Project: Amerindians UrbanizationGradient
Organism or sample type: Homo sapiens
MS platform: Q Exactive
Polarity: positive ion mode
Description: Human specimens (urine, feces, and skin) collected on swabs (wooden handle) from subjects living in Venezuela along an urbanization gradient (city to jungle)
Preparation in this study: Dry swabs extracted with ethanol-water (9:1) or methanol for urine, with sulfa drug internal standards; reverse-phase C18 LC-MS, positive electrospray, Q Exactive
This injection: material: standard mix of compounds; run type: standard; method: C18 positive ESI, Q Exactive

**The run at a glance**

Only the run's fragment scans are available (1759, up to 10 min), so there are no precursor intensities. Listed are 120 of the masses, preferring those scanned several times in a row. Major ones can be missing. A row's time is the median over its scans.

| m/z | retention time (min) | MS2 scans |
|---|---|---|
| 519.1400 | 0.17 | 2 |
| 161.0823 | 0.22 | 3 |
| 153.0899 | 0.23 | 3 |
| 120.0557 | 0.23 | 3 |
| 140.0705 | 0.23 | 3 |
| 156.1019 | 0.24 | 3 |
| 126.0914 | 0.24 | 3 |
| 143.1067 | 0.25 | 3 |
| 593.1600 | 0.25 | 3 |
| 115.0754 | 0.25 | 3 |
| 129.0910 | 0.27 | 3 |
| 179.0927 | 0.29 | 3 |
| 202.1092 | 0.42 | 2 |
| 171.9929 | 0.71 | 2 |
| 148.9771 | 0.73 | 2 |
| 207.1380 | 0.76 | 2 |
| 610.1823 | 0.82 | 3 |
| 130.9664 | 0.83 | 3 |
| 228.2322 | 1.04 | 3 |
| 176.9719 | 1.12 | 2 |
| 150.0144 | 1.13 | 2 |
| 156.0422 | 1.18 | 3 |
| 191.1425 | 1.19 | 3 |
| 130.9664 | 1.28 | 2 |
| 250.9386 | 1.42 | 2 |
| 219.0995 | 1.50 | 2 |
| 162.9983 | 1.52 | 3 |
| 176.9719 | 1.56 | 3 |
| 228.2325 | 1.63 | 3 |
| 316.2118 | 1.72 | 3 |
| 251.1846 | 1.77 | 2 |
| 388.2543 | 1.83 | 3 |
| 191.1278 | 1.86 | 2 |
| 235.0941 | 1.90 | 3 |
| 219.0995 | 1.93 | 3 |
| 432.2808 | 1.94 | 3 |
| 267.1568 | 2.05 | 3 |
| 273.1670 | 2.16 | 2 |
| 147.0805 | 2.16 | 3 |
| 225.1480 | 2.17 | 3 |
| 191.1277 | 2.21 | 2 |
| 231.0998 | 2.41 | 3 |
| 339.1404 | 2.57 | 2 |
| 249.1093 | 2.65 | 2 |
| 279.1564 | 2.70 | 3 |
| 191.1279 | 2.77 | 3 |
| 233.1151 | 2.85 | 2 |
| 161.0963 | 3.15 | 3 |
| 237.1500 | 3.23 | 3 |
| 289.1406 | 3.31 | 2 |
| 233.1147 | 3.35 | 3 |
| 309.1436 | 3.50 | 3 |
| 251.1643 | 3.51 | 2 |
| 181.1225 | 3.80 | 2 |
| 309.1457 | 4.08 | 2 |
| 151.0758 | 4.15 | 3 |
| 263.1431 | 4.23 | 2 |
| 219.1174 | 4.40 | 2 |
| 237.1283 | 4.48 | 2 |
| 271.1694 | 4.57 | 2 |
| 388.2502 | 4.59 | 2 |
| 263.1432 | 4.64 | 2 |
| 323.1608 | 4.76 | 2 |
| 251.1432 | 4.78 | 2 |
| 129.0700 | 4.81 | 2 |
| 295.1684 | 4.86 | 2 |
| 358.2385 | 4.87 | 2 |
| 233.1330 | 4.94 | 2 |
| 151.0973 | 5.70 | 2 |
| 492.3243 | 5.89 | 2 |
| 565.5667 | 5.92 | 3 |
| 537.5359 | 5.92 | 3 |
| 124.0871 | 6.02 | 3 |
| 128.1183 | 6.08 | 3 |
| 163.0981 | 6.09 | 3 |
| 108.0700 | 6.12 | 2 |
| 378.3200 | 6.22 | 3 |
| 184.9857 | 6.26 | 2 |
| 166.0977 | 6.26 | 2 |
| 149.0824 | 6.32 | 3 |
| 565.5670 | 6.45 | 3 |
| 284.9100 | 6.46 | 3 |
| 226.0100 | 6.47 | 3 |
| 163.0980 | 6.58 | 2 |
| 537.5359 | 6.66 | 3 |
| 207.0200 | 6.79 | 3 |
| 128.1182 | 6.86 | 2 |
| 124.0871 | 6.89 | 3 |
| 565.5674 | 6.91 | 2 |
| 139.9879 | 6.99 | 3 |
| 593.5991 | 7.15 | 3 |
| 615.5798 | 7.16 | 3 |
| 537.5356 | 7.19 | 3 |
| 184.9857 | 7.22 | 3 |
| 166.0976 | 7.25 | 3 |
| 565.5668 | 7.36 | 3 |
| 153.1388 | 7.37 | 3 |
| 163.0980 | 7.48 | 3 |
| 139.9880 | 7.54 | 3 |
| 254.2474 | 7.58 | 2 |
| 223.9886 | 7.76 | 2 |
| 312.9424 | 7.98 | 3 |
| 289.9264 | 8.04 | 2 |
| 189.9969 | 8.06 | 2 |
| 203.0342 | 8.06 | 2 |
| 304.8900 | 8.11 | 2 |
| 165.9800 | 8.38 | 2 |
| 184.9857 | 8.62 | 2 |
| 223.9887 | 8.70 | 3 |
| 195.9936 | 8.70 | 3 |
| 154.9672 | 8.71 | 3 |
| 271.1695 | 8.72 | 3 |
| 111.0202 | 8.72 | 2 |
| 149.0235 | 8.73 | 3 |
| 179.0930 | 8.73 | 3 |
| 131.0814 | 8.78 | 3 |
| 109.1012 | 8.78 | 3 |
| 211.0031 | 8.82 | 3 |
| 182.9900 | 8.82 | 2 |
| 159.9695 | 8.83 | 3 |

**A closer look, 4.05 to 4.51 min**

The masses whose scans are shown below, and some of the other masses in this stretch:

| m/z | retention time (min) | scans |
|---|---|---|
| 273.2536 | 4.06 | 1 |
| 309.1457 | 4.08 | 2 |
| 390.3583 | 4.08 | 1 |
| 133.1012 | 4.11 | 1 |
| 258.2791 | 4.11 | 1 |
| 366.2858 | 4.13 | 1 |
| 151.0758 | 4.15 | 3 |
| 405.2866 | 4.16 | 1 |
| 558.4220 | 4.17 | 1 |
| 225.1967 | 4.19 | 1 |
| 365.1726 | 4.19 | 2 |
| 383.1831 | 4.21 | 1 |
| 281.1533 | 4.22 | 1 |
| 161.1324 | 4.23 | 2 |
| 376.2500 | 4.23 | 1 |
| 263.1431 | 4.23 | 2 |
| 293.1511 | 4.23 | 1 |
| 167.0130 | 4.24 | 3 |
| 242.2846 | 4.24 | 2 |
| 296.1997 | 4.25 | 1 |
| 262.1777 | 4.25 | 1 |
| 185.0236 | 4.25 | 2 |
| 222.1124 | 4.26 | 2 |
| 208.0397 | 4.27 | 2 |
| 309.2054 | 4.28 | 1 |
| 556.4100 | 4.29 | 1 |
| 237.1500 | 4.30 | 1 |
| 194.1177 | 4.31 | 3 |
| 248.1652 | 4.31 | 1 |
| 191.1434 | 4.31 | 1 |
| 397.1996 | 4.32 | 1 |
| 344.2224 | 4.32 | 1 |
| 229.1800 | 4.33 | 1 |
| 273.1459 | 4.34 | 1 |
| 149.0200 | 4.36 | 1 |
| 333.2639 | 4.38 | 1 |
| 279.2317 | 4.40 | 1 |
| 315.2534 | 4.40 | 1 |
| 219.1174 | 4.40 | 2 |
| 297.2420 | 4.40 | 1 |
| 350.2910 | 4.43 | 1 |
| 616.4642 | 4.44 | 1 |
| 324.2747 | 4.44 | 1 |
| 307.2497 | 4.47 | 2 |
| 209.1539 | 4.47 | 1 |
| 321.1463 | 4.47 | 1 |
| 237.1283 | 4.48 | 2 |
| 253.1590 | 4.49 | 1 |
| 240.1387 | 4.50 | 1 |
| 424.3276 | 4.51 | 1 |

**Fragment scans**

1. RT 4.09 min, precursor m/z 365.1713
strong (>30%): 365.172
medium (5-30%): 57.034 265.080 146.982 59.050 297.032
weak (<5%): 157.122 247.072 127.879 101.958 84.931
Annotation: Best ion formula, uncertain: C14H31NaO7P+. This scan alone may not settle the call.
Peak formulas, by exact mass:
- 57.034: C3H5O+
- 59.050: C3H7O+
- 146.982: C2H5NaO4P+
- 157.122: C9H17O2+
- 365.172: C14H31NaO7P+ precursor
Structure candidates for C14H31O7P [M+Na]+, most likely first:
- bis(2-butoxyethyl) 2-hydroxyethyl phosphate, CCCCOCCOP(=O)(OCCO)OCCOCCCC (0.45)
- something else (0.55)

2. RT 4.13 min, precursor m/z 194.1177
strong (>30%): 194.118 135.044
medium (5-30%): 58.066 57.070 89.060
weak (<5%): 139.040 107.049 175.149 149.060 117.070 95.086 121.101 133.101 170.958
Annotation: Composition C11H16NO2+; not identified further.
Peak formulas, by exact mass:
- 57.070: C4H9+ (C7H7NO2 lost)
- 58.066: C3H8N+ (C8H8O2 lost)
- 107.049: C7H7O+ (C4H9NO lost)
- 135.044: C8H7O2+ (C3H9N lost)
- 194.118: C11H16NO2+ precursor
Structure candidates for C11H16NO2 [M]+, most likely first:
- (4-carboxyphenyl)methyl-trimethylazanium, C[N+](C)(C)Cc1ccc(C(=O)O)cc1 (0.15)
- something else (0.85)

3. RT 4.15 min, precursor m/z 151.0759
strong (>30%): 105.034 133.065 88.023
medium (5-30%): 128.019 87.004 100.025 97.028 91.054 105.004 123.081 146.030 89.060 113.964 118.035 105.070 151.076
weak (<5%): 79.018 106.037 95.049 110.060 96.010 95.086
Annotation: C9H11O2+; most likely C9H10O2 as [M+H]+. No structure assigned.
Peak formulas, by exact mass:
- 79.018: C5H3O+ (C4H8O lost)
- 91.054: C7H7+ (C2H4O2 lost)
- 97.028: C5H5O2+ (C4H6 lost)
- 105.034: C7H5O+ (C2H6O lost)
- 105.070: C8H9+ (CH2O2 lost)
- 123.081: C8H11O+ (CO lost)
- 133.065: C9H9O+ (H2O lost)
- 151.076: C9H11O2+ precursor
Structure candidates for C9H10O2 [M+H]+, most likely first:
- Hydrocinnamic acid, O=C(O)CCc1ccccc1 (0.13)
- Phenylacetylcarbinol, CC(=O)C(O)c1ccccc1 (0.11)
- Benzyl acetate, CC(=O)OCc1ccccc1 (0.04)
- something else (0.72)

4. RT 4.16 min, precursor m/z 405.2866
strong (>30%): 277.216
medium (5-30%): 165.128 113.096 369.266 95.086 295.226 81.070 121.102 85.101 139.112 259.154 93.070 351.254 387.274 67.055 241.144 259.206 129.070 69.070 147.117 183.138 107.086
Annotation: A weak lead: MG 18:1;O3, C21H40O7, [M+H]+.
Peak formulas, by exact mass:
- 67.055: C5H7+
- 69.070: C5H9+
- 81.070: C6H9+
- 85.101: C6H13+
- 93.070: C7H9+
- 95.086: C7H11+
- 107.086: C8H11+
- 113.096: C7H13O+
- 121.102: C9H13+
- 129.070: C10H9+
- 139.112: C9H15O+
- 147.117: C11H15+
- 165.128: C11H17O+
- 183.138: C11H19O2+
- 259.154: C13H23O5+ (C8H18O2 lost)
- 259.206: C18H27O+
- 277.216: C18H29O2+
- 295.226: C18H31O3+
- 351.254: C21H35O4+ (3 H2O lost)
- 369.266: C21H37O5+ (2 H2O lost)
- 387.274: C21H39O6+ (H2O lost)

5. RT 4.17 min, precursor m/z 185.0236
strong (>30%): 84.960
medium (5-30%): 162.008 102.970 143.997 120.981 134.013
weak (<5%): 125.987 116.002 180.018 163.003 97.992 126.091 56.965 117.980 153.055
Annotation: Reads as calcium adduct ion (CaC5H9N2O3+).

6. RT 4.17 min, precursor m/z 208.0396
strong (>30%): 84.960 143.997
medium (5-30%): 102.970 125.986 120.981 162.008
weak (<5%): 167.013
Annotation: Reads as calcium adduct ion (CaC7H10N3O2+).

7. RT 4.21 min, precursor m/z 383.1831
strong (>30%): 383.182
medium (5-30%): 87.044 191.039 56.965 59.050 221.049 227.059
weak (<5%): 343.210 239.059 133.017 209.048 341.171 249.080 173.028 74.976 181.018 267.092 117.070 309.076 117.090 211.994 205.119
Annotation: Best ion formula, uncertain: C21H28NaO5+. Another ion of the same compound would help confirm this.

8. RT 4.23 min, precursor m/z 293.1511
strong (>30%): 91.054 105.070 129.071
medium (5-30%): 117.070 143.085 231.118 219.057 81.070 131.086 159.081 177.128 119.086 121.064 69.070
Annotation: C18H22NaO2+; most likely C18H22O2 as [M+Na]+. No structure assigned. Another ion of the same compound would help confirm this.
Peak formulas, by exact mass:
- 69.070: C5H9+
- 81.070: C6H9+
- 91.054: C7H7+
- 105.070: C8H9+ (C10H13NaO2 lost)
- 117.070: C9H9+ (C9H13NaO2 lost)
- 119.086: C9H11+ (C9H11NaO2 lost)
- 121.064: C8H9O+ (C10H13NaO lost)
- 129.071: C10H9+ (C8H13NaO2 lost)
- 131.086: C10H11+ (C8H11NaO2 lost)
- 143.085: C11H11+ (C7H11NaO2 lost)
- 159.081: C11H11O+ (C7H11NaO lost)
- 177.128: C12H17O+ (C6H5NaO lost)

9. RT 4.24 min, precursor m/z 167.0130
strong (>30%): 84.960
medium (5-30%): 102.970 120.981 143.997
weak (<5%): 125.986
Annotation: Likely inorganic or metal-containing ion.

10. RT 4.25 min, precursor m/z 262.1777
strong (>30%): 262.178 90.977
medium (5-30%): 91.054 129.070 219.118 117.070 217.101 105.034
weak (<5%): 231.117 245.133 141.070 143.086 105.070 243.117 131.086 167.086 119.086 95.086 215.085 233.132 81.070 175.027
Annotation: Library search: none. No confident formula. Low-mass fragments fit 95.086 C7H11+.

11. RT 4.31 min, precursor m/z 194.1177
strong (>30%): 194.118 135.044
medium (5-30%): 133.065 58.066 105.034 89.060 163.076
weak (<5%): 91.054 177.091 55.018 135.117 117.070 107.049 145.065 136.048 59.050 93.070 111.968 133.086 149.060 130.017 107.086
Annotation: C11H16NO2+; most likely C11H15NO2 as [M+H]+. No structure assigned.
Peak formulas, by exact mass:
- 55.018: C3H3O+ (C8H13NO lost)
- 58.066: C3H8N+ (C8H8O2 lost)
- 59.050: C3H7O+ (C8H9NO lost)
- 91.054: C7H7+ (C4H9NO2 lost)
- 105.034: C7H5O+ (C4H11NO lost)
- 107.049: C7H7O+ (C4H9NO lost)
- 117.070: C9H9+ (C2H7NO2 lost)
- 133.065: C9H9O+ (C2H7NO lost)
- 135.044: C8H7O2+ (C3H9N lost)
- 135.117: C10H15+ (CHNO2 lost)
- 145.065: C10H9O+
- 163.076: C10H11O2+ (CH5N lost)
- 177.091: C11H13O2+ (NH3 lost)
- 194.118: C11H16NO2+ precursor
Structure candidates for C11H15NO2 [M+H]+, most likely first:
- 3,4-Methylenedioxy-N-methylamphetamine (MDMA), CNC(C)Cc1ccc2c(c1)OCO2 (0.27)
- 1-(1,3-benzodioxol-4-yl)-N-methylpropan-2-amine, CNC(C)Cc1cccc2c1OCO2 (0.05)
- something else (0.68)

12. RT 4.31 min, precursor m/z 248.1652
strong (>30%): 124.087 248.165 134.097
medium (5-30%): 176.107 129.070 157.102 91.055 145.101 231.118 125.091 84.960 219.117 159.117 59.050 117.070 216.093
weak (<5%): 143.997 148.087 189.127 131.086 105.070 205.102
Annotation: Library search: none. No confident formula. Precursor loses C3H9NO2 to 157.102. Low-mass fragments fit 159.117 C12H15+, 157.102 C12H13+, 145.101 C11H13+, 134.097 C9H12N+, 129.070 C10H9+, 117.070 C9H9+, 91.055 C7H7+, 59.050 C3H7O+. Commonly read as 91.055 (benzyl or tropylium), though other structures fit.

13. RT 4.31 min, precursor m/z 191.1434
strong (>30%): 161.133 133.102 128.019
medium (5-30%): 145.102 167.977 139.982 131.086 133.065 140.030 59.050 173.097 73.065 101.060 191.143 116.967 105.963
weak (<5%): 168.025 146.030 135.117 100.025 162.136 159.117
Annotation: Composition C13H19O+; not identified further.
Peak formulas, by exact mass:
- 59.050: C3H7O+ (C10H12 lost)
- 73.065: C4H9O+ (C9H10 lost)
- 131.086: C10H11+ (C3H8O lost)
- 133.065: C9H9O+ (C4H10 lost)
- 133.102: C10H13+ (C3H6O lost)
- 145.102: C11H13+ (C2H6O lost)
- 161.133: C12H17+ (CH2O lost)
- 191.143: C13H19O+ precursor

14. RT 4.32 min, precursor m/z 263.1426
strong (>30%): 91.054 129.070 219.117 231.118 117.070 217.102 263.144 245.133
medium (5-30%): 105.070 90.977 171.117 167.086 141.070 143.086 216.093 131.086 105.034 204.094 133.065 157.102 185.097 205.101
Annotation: Composition C19H19O+; not identified further.
Peak formulas, by exact mass:
- 91.054: C7H7+ (C12H12O lost)
- 105.034: C7H5O+ (C12H14 lost)
- 105.070: C8H9+ (C11H10O lost)
- 117.070: C9H9+ (C10H10O lost)
- 129.070: C10H9+ (C9H10O lost)
- 131.086: C10H11+ (C9H8O lost)
- 133.065: C9H9O+ (C10H10 lost)
- 141.070: C11H9+ (C8H10O lost)
- 143.086: C11H11+ (C8H8O lost)
- 157.102: C12H13+ (C7H6O lost)
- 167.086: C13H11+ (C6H8O lost)
- 171.117: C13H15+ (C6H4O lost)
- 185.097: C13H13O+ (C6H6 lost)
- 204.094: C16H12+•
- 205.101: C16H13+ (C3H6O lost)
- 216.093: C17H12+•
- 217.102: C17H13+ (C2H6O lost)
- 219.117: C17H15+ (C2H4O lost)
- 231.118: C18H15+ (CH4O lost)
- 245.133: C19H17+ (H2O lost)
- 263.144: C19H19O+ precursor

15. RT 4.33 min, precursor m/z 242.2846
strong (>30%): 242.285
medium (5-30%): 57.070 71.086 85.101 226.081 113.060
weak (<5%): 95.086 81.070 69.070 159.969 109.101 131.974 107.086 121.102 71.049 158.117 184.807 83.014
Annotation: Composition C16H36N+; not identified further. Class: Organonitrogen compounds.
Peak formulas, by exact mass:
- 57.070: C4H9+ (C12H27N lost)
- 69.070: C5H9+
- 71.086: C5H11+ (C11H25N lost)
- 85.101: C6H13+ (C10H23N lost)
- 242.285: C16H36N+ precursor

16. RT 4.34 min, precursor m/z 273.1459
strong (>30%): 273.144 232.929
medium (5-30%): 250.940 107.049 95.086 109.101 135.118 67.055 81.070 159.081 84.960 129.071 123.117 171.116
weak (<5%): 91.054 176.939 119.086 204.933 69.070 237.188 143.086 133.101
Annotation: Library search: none. No confident formula. Low-mass fragments fit 135.118 C10H15+, 133.101 C10H13+, 123.117 C9H15+, 119.086 C9H11+, 109.101 C8H13+, 107.049 C7H7O+, 95.086 C7H11+, 91.054 C7H7+, 81.070 C6H9+, 69.070 C5H9+, 67.055 C5H7+.

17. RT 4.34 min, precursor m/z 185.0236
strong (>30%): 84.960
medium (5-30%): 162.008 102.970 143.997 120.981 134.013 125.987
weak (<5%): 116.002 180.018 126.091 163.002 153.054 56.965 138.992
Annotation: Reads as calcium adduct ion (CaC5H9N2O3+).

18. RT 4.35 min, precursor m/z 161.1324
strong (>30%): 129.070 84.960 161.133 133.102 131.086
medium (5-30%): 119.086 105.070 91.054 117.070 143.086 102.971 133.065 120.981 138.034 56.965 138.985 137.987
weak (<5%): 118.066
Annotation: Composition C12H17+; not identified further. Possibly formed in the source.

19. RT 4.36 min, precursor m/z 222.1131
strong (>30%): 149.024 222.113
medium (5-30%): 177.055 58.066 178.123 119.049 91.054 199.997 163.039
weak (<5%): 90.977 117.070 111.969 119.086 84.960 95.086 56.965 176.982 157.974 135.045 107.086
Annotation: Composition C12H16NO3+; not identified further.
Peak formulas, by exact mass:
- 58.066: C3H8N+ (C9H8O3 lost)
- 91.054: C7H7+ (C5H9NO3 lost)
- 119.049: C8H7O+ (C4H9NO2 lost)
- 149.024: C8H5O3+ (C4H11N lost)
- 163.039: C9H7O3+ (C3H9N lost)
- 177.055: C10H9O3+ (C2H7N lost)
- 178.123: C11H16NO+ (CO2 lost)
- 222.113: C12H16NO3+ precursor

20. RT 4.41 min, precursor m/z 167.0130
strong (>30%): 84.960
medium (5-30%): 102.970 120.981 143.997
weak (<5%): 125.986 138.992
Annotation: Likely inorganic or metal-containing ion.

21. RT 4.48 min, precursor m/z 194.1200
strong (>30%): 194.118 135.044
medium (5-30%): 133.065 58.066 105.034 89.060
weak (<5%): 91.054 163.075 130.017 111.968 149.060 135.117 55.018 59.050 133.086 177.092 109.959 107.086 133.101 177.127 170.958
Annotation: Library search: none. No confident formula. Low-mass fragments fit 89.060 C4H9O2+, 58.066 C3H8N+. Commonly read as 89.060 (polyethylene glycol unit), though other structures fit.

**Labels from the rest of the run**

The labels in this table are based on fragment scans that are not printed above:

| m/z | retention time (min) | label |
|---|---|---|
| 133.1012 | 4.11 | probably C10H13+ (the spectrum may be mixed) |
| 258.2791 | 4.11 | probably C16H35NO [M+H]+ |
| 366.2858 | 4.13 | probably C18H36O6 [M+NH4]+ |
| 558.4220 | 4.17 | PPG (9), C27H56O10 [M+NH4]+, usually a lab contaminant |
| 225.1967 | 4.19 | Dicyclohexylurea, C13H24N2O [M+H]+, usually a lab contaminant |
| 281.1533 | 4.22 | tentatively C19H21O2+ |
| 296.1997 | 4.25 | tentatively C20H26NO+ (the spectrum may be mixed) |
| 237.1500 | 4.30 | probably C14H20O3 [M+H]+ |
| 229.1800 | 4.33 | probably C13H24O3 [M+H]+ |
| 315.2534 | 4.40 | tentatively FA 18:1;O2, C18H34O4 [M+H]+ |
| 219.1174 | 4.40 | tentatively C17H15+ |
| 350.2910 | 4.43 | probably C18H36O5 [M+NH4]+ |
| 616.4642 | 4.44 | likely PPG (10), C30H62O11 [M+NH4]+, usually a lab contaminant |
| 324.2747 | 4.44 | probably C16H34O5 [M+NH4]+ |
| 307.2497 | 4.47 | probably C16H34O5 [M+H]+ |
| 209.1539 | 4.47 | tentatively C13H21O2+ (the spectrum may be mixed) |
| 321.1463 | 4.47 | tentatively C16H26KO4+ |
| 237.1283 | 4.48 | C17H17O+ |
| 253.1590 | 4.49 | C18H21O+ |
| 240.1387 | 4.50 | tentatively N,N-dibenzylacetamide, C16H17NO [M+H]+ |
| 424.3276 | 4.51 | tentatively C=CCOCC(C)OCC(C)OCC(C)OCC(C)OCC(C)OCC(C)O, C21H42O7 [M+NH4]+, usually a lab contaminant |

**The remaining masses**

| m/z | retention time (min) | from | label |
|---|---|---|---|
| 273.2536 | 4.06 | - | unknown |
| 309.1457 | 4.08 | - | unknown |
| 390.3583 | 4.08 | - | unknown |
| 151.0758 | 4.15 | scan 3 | probably C9H10O2 [M+H]+ |
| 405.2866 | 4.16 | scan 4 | tentatively MG 18:1;O3, C21H40O7 [M+H]+ |
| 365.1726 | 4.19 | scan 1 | tentatively C14H31NaO7P+ |
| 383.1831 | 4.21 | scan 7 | tentatively C21H28NaO5+ |
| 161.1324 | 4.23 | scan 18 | probably C12H17+ |
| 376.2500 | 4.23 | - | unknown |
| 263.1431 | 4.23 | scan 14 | C19H19O+ |
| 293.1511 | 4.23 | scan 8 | probably C18H22O2 [M+Na]+ |
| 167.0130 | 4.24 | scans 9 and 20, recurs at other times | probably an inorganic or metal-containing ion (perhaps background, or a peak's tail) |
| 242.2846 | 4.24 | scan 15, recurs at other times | C16H36N+ (perhaps background, or a peak's tail) |
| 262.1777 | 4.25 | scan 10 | unknown |
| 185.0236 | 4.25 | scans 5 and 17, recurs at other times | probably a calcium adduct ion (perhaps background, or a peak's tail) |
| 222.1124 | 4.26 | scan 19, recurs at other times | C12H16NO3+ (perhaps background, or a peak's tail) |
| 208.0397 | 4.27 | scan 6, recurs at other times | probably a calcium adduct ion (perhaps background, or a peak's tail) |
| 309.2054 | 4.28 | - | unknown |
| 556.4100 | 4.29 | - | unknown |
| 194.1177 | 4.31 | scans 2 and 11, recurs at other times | probably C11H15NO2 [M+H]+ (perhaps background, or a peak's tail) |
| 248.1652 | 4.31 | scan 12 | unknown |
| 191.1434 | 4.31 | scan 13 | C13H19O+ |
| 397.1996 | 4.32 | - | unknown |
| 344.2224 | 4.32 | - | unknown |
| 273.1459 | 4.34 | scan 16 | unknown |
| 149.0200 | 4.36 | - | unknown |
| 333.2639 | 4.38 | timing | probably [M+H]+ of the molecule that gives 350.2910 (C18H36O5) |
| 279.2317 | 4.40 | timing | probably [M+H-2H2O]+ of the molecule that gives 315.2534 (tentatively FA 18:1;O2) |
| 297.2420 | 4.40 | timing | probably [M+H-H2O]+ of the molecule that gives 315.2534 (tentatively FA 18:1;O2) |

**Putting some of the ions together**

- At 4.40 min, 3 masses probably come from one molecule, tentatively FA 18:1;O2 (C18H34O4): 315.2534 [M+H]+, 297.2420 [M+H-H2O]+ and 279.2317 [M+H-2H2O]+.
- At 4.43 min, 2 masses probably come from one molecule, C18H36O5: 350.2910 [M+NH4]+ and 333.2639 [M+H]+.